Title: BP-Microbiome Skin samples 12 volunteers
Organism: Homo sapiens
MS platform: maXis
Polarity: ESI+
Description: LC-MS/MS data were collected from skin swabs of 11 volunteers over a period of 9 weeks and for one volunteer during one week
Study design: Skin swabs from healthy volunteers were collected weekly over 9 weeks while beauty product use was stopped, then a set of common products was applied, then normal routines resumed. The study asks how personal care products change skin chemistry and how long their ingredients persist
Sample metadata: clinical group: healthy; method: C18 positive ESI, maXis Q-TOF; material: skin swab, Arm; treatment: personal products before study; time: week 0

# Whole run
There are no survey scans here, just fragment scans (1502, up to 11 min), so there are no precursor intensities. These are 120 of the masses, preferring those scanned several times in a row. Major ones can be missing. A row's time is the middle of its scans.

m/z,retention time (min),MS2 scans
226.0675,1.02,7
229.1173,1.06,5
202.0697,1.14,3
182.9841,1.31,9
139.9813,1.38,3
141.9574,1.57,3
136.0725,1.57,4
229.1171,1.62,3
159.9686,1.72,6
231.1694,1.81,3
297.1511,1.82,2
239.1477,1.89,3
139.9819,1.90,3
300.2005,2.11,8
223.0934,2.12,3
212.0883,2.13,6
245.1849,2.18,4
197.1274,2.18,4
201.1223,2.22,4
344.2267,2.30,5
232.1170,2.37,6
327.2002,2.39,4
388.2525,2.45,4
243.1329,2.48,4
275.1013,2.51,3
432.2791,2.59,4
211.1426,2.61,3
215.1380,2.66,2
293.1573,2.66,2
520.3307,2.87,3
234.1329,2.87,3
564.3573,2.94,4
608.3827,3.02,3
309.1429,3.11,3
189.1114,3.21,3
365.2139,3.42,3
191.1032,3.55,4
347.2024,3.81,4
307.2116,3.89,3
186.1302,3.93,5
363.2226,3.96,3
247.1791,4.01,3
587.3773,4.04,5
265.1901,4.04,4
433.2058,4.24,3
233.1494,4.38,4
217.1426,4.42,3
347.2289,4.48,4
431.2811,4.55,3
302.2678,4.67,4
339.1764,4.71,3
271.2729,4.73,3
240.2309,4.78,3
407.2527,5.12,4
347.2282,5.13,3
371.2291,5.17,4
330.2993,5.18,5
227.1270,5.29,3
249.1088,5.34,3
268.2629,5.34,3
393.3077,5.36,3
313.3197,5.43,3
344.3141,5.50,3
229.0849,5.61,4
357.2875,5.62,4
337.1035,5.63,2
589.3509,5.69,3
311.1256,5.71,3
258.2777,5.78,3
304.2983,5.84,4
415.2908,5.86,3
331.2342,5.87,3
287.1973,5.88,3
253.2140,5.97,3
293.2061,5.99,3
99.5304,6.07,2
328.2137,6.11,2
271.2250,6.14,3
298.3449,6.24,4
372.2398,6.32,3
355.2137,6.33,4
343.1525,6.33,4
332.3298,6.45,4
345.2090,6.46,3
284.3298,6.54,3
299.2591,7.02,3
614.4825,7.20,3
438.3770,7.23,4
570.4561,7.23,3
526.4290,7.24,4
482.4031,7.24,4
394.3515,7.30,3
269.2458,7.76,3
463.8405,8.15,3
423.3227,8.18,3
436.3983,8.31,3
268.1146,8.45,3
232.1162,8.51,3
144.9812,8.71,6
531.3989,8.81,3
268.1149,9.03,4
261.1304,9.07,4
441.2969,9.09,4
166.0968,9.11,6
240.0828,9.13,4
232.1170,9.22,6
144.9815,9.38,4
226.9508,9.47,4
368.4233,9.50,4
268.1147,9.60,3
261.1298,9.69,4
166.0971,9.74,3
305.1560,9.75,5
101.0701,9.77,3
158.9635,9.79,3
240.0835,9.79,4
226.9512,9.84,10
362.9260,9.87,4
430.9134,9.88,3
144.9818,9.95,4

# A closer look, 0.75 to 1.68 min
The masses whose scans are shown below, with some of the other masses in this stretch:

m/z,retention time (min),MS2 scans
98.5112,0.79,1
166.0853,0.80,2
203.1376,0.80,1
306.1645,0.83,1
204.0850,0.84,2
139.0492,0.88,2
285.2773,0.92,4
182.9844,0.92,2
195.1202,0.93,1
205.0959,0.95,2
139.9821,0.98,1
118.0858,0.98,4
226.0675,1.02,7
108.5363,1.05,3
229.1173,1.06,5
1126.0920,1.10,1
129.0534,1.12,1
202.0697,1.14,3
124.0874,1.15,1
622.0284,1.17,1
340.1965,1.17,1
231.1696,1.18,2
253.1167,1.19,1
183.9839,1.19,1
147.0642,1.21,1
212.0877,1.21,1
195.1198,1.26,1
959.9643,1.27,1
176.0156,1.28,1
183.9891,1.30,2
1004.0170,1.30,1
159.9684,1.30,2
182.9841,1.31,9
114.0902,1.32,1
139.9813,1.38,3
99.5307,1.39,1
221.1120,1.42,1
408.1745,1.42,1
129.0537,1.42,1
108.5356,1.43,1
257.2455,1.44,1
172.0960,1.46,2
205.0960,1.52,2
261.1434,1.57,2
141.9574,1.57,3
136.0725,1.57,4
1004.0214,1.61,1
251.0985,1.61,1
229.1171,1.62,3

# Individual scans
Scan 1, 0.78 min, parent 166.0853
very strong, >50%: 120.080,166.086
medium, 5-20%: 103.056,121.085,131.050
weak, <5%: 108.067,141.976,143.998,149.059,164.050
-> [M+H]+ of C9H11NO2, probably Phenylalanine, NC(Cc1ccccc1)C(=O)O. This scan alone may not settle the call.
Peaks: m/z 166.086 precursor; m/z 149.059 C9H9O2+ loss of NH3; m/z 131.050 C9H7O+ loss of H2O + NH3; m/z 120.080 C8H10N+ phenylalanine immonium
Possible structures for C9H11NO2 [M+H]+ (probability): Phenylalanine, NC(Cc1ccccc1)C(=O)O (71%); other (29%)

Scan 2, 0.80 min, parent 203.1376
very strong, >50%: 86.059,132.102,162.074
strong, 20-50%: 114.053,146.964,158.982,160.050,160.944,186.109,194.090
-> Tentative composition C9H19N2O3+. This scan alone may not settle the call. Much of the strong signal is not assigned to this ion.

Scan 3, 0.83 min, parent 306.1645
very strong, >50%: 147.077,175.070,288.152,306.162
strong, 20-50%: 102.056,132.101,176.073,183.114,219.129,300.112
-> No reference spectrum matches. No confident formula. Neutral losses: H2O to 288.152. Low-mass fragments fit 102.056 C4H8NO2+.

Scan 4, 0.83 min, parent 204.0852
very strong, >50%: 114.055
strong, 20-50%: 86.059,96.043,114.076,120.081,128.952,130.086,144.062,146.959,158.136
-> Tentative composition C8H14NO5+. The call may need more than this one scan. Much of the strong signal is not assigned to this ion.

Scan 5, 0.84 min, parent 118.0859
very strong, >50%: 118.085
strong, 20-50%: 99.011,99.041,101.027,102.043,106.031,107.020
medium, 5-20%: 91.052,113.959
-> Tentative composition C5H12NO2+. Much of the strong signal is not assigned to this ion.

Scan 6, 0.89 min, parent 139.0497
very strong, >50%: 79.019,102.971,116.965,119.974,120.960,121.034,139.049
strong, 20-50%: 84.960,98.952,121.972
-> Tentative composition C6H7N2O2+. Much of the strong signal is not assigned to this ion.

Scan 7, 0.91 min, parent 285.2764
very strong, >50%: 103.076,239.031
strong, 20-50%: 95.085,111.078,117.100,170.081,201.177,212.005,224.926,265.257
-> Tentative composition C18H37O2+. This scan alone may not settle the call. Much of the strong signal is not assigned to this ion.

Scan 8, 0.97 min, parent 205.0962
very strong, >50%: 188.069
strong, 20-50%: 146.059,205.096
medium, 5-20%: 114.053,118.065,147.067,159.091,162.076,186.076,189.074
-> [M+H]+ of C11H12N2O2, probably Tryptophan, NC(Cc1c[nH]c2ccccc12)C(=O)O. Likely class: Indoles and derivatives. This scan alone may not settle the call.
Peaks: m/z 205.096 precursor; m/z 188.069 C11H10NO2+ loss of NH3; m/z 159.091 C10H11N2+ tryptophan immonium; m/z 146.059 C9H8NO+ loss of C2H5NO; m/z 118.065 C8H8N+ (piece *c1c[nH]c2ccccc12)
Possible structures for C11H12N2O2 [M+H]+ (probability): Tryptophan, NC(Cc1c[nH]c2ccccc12)C(=O)O (78%); other (22%)

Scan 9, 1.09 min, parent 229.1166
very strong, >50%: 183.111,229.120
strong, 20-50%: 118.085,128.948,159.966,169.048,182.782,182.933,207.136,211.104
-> Tentative composition C10H17N2O4+. This scan alone may not settle the call. Much of the strong signal is not assigned to this ion.

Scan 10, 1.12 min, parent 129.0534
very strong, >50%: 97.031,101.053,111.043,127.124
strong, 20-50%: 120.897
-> Tentative composition C6H9O3+. Another ion of the same compound would help confirm this. Much of the strong signal is not assigned to this ion.

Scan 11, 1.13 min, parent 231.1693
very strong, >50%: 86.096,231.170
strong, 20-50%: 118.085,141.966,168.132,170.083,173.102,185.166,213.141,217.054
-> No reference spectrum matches. No confident formula. Low-mass fragments fit 118.085 C5H12NO2+, 86.096 C5H12N+.

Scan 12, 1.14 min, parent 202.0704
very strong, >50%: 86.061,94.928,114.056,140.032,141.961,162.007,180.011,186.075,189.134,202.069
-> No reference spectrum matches. No confident formula. Low-mass fragments fit 114.056 C5H8NO2+, 86.061 C4H8NO+.

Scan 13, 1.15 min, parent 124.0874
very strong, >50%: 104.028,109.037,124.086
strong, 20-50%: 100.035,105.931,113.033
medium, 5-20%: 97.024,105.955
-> Tentative composition C6H10N3+. This scan alone may not settle the call.

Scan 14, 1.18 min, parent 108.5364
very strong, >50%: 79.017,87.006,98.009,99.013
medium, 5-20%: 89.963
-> Likely inorganic or metal-containing ion. This scan alone may not settle the call.

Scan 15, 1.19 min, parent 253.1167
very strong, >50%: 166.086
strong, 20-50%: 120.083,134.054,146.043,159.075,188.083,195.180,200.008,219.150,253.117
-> Tentative composition C12H17N2O4+. This scan alone may not settle the call. Much of the strong signal is not assigned to this ion.

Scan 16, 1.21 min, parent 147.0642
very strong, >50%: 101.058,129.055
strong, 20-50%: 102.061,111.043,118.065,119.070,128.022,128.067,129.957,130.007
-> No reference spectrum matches. No confident formula. Neutral losses: CO to 119.070, 2 H2O to 111.043, CH2O2 to 101.058. Low-mass fragments fit 119.070 C5H11O3+.

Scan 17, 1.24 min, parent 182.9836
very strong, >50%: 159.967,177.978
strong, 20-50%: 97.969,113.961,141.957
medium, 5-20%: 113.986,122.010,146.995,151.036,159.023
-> Likely inorganic or metal-containing ion. This scan alone may not settle the call.

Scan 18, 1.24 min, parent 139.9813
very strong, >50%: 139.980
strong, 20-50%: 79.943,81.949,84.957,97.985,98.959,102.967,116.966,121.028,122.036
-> Likely inorganic or metal-containing ion. This scan alone may not settle the call.

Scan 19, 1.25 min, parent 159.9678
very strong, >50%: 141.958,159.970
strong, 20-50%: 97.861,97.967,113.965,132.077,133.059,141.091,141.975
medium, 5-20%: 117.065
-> Likely inorganic or metal-containing ion. This scan alone may not settle the call.

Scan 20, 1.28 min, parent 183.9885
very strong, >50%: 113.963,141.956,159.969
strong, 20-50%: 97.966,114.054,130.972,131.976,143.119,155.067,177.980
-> Likely inorganic or metal-containing ion. This scan alone may not settle the call.

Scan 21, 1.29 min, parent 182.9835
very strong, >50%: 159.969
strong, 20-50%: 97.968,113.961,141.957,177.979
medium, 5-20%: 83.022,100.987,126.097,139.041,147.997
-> Likely inorganic or metal-containing ion. This scan alone may not settle the call.

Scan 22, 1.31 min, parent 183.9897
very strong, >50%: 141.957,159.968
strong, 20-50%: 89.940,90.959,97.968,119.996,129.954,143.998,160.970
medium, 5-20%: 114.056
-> Likely inorganic or metal-containing ion. This scan alone may not settle the call.

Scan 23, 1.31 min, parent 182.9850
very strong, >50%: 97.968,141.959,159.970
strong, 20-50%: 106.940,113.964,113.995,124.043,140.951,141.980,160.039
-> Likely inorganic or metal-containing ion. This scan alone may not settle the call.

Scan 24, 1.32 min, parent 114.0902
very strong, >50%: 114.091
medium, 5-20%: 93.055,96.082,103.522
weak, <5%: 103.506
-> Ion formula C6H12NO+; adduct and structure open. This scan alone may not settle the call.

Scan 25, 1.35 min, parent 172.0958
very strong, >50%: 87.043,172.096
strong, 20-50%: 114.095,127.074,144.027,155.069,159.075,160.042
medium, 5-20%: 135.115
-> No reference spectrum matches. No confident formula. Neutral losses: NH3 to 155.069, CH3NO to 127.074. Low-mass fragments fit 87.043 C4H7O2+.

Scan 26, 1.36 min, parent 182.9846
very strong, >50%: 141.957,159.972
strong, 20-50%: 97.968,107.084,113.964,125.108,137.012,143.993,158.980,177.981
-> Likely inorganic or metal-containing ion. This scan alone may not settle the call.

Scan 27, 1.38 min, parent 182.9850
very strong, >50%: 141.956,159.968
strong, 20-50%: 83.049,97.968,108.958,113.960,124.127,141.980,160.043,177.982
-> Likely inorganic or metal-containing ion. This scan alone may not settle the call.

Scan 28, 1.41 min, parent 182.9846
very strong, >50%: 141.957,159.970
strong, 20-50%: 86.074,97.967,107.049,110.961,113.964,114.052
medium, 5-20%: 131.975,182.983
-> Likely inorganic or metal-containing ion.

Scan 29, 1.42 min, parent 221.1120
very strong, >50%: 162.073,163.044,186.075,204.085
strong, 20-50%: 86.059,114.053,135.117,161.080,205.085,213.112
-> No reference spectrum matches. No confident formula. Neutral losses: NH3 to 204.085, H2O + NH3 to 186.075. Low-mass fragments fit 135.117 C10H15+, 86.059 C4H8NO+.

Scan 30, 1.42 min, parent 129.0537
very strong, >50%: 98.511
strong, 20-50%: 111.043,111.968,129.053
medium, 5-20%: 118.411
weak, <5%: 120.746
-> Tentative composition C6H9O3+. This scan alone may not settle the call. Much of the strong signal is not assigned to this ion.

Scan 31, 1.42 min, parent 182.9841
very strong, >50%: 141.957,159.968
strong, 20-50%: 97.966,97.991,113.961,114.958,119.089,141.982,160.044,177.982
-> Likely inorganic or metal-containing ion. This scan alone may not settle the call.

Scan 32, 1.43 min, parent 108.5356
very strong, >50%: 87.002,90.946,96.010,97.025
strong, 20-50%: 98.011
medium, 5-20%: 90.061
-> Likely inorganic or metal-containing ion. This scan alone may not settle the call.

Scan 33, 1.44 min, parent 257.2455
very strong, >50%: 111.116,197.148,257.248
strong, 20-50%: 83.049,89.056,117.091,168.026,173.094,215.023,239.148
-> Tentative composition C16H33O2+. This scan alone may not settle the call. Much of the strong signal is not assigned to this ion.

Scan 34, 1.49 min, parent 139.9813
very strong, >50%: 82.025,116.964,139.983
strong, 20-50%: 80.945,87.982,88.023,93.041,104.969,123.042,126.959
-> Likely inorganic or metal-containing ion. This scan alone may not settle the call.

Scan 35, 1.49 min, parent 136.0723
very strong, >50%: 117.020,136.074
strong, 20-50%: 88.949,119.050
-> Tentative composition C6H11NNaO+. Another ion of the same compound would help confirm this. Much of the strong signal is not assigned to this ion.

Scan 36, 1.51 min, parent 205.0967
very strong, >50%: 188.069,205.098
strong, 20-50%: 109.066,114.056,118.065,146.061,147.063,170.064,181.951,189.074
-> Ion formula C11H13N2O2+; adduct and structure open.

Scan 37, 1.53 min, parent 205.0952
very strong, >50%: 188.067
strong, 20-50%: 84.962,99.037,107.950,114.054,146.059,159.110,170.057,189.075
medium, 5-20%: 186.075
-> Ion formula C11H13N2O2+; adduct and structure open. This scan alone may not settle the call. Much of the strong signal is not assigned to this ion.

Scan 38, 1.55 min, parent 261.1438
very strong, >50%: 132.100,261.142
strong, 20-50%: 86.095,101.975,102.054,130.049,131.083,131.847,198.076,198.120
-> Ion C11H21N2O5+, likely [M+H]+ of C11H20N2O5; structure open.

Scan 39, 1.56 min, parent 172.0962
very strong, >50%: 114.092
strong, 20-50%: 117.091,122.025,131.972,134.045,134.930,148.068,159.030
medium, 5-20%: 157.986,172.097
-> Tentative composition C8H14NO3+.

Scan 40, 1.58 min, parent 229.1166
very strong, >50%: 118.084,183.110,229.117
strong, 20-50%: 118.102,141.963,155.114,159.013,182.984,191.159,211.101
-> Ion formula C10H17N2O4+; adduct and structure open. This scan alone may not settle the call. Much of the strong signal is not assigned to this ion.

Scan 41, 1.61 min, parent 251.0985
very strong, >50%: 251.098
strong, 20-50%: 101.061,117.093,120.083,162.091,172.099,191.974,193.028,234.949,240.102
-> Tentative composition C10H16N2NaO4+. Another ion of the same compound would help confirm this.

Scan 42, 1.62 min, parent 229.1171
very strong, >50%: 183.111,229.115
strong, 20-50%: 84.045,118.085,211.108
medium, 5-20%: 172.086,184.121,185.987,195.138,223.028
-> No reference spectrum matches. No confident formula. Neutral losses: CH2O2 to 183.111. Low-mass fragments fit 84.045 C4H6NO+.

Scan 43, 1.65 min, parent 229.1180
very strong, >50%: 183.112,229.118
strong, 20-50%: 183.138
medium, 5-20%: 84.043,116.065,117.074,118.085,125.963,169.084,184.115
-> Ion formula C10H17N2O4+; adduct and structure open. This scan alone may not settle the call.

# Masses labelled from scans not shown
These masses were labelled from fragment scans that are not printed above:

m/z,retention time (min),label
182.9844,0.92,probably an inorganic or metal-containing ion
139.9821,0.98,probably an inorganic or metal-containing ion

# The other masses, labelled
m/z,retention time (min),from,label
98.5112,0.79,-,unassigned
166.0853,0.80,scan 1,"likely Phenylalanine, C9H11NO2 [M+H]+"
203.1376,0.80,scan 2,tentatively C9H19N2O3+ (the spectrum may be mixed)
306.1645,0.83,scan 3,unassigned
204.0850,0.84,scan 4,tentatively C8H14NO5+ (the spectrum may be mixed)
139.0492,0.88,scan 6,tentatively C6H7N2O2+ (the spectrum may be mixed)
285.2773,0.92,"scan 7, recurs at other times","tentatively C18H37O2+ (the spectrum may be mixed) (perhaps background, or a peak's tail)"
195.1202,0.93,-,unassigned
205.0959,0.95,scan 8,"likely Tryptophan, C11H12N2O2 [M+H]+"
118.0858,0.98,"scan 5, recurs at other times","tentatively C5H12NO2+ (the spectrum may be mixed) (perhaps background, or a peak's tail)"
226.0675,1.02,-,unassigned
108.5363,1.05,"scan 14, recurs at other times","probably an inorganic or metal-containing ion (perhaps background, or a peak's tail)"
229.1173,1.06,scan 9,tentatively C10H17N2O4+ (the spectrum may be mixed)
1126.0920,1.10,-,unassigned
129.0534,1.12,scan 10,tentatively C6H9O3+ (the spectrum may be mixed)
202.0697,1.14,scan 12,unassigned
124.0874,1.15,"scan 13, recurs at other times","tentatively C6H10N3+ (perhaps background, or a peak's tail)"
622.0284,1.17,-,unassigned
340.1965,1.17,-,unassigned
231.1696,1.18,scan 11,unassigned
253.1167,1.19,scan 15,tentatively C12H17N2O4+ (the spectrum may be mixed)
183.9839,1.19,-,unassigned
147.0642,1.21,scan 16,unassigned
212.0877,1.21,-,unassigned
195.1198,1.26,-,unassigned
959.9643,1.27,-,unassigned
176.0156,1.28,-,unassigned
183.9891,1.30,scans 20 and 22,probably an inorganic or metal-containing ion
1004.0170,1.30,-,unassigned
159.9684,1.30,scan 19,probably an inorganic or metal-containing ion
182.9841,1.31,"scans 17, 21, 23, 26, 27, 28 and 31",probably an inorganic or metal-containing ion
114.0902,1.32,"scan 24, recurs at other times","probably C6H12NO+ (perhaps background, or a peak's tail)"
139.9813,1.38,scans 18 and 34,probably an inorganic or metal-containing ion
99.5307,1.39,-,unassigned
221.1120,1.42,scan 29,unassigned
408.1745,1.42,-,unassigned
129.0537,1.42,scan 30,tentatively C6H9O3+ (the spectrum may be mixed)
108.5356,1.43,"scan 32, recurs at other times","probably an inorganic or metal-containing ion (perhaps background, or a peak's tail)"
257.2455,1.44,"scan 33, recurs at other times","tentatively C16H33O2+ (the spectrum may be mixed) (perhaps background, or a peak's tail)"
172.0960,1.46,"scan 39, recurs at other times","tentatively C8H14NO3+ (perhaps background, or a peak's tail)"
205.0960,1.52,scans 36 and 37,probably C11H13N2O2+
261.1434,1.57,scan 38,probably C11H20N2O5 [M+H]+
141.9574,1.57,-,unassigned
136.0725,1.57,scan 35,tentatively C6H11NNaO+ (the spectrum may be mixed)
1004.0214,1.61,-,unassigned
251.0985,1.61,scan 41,tentatively C10H16N2NaO4+
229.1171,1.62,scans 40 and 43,probably C10H17N2O4+ (the spectrum may be mixed)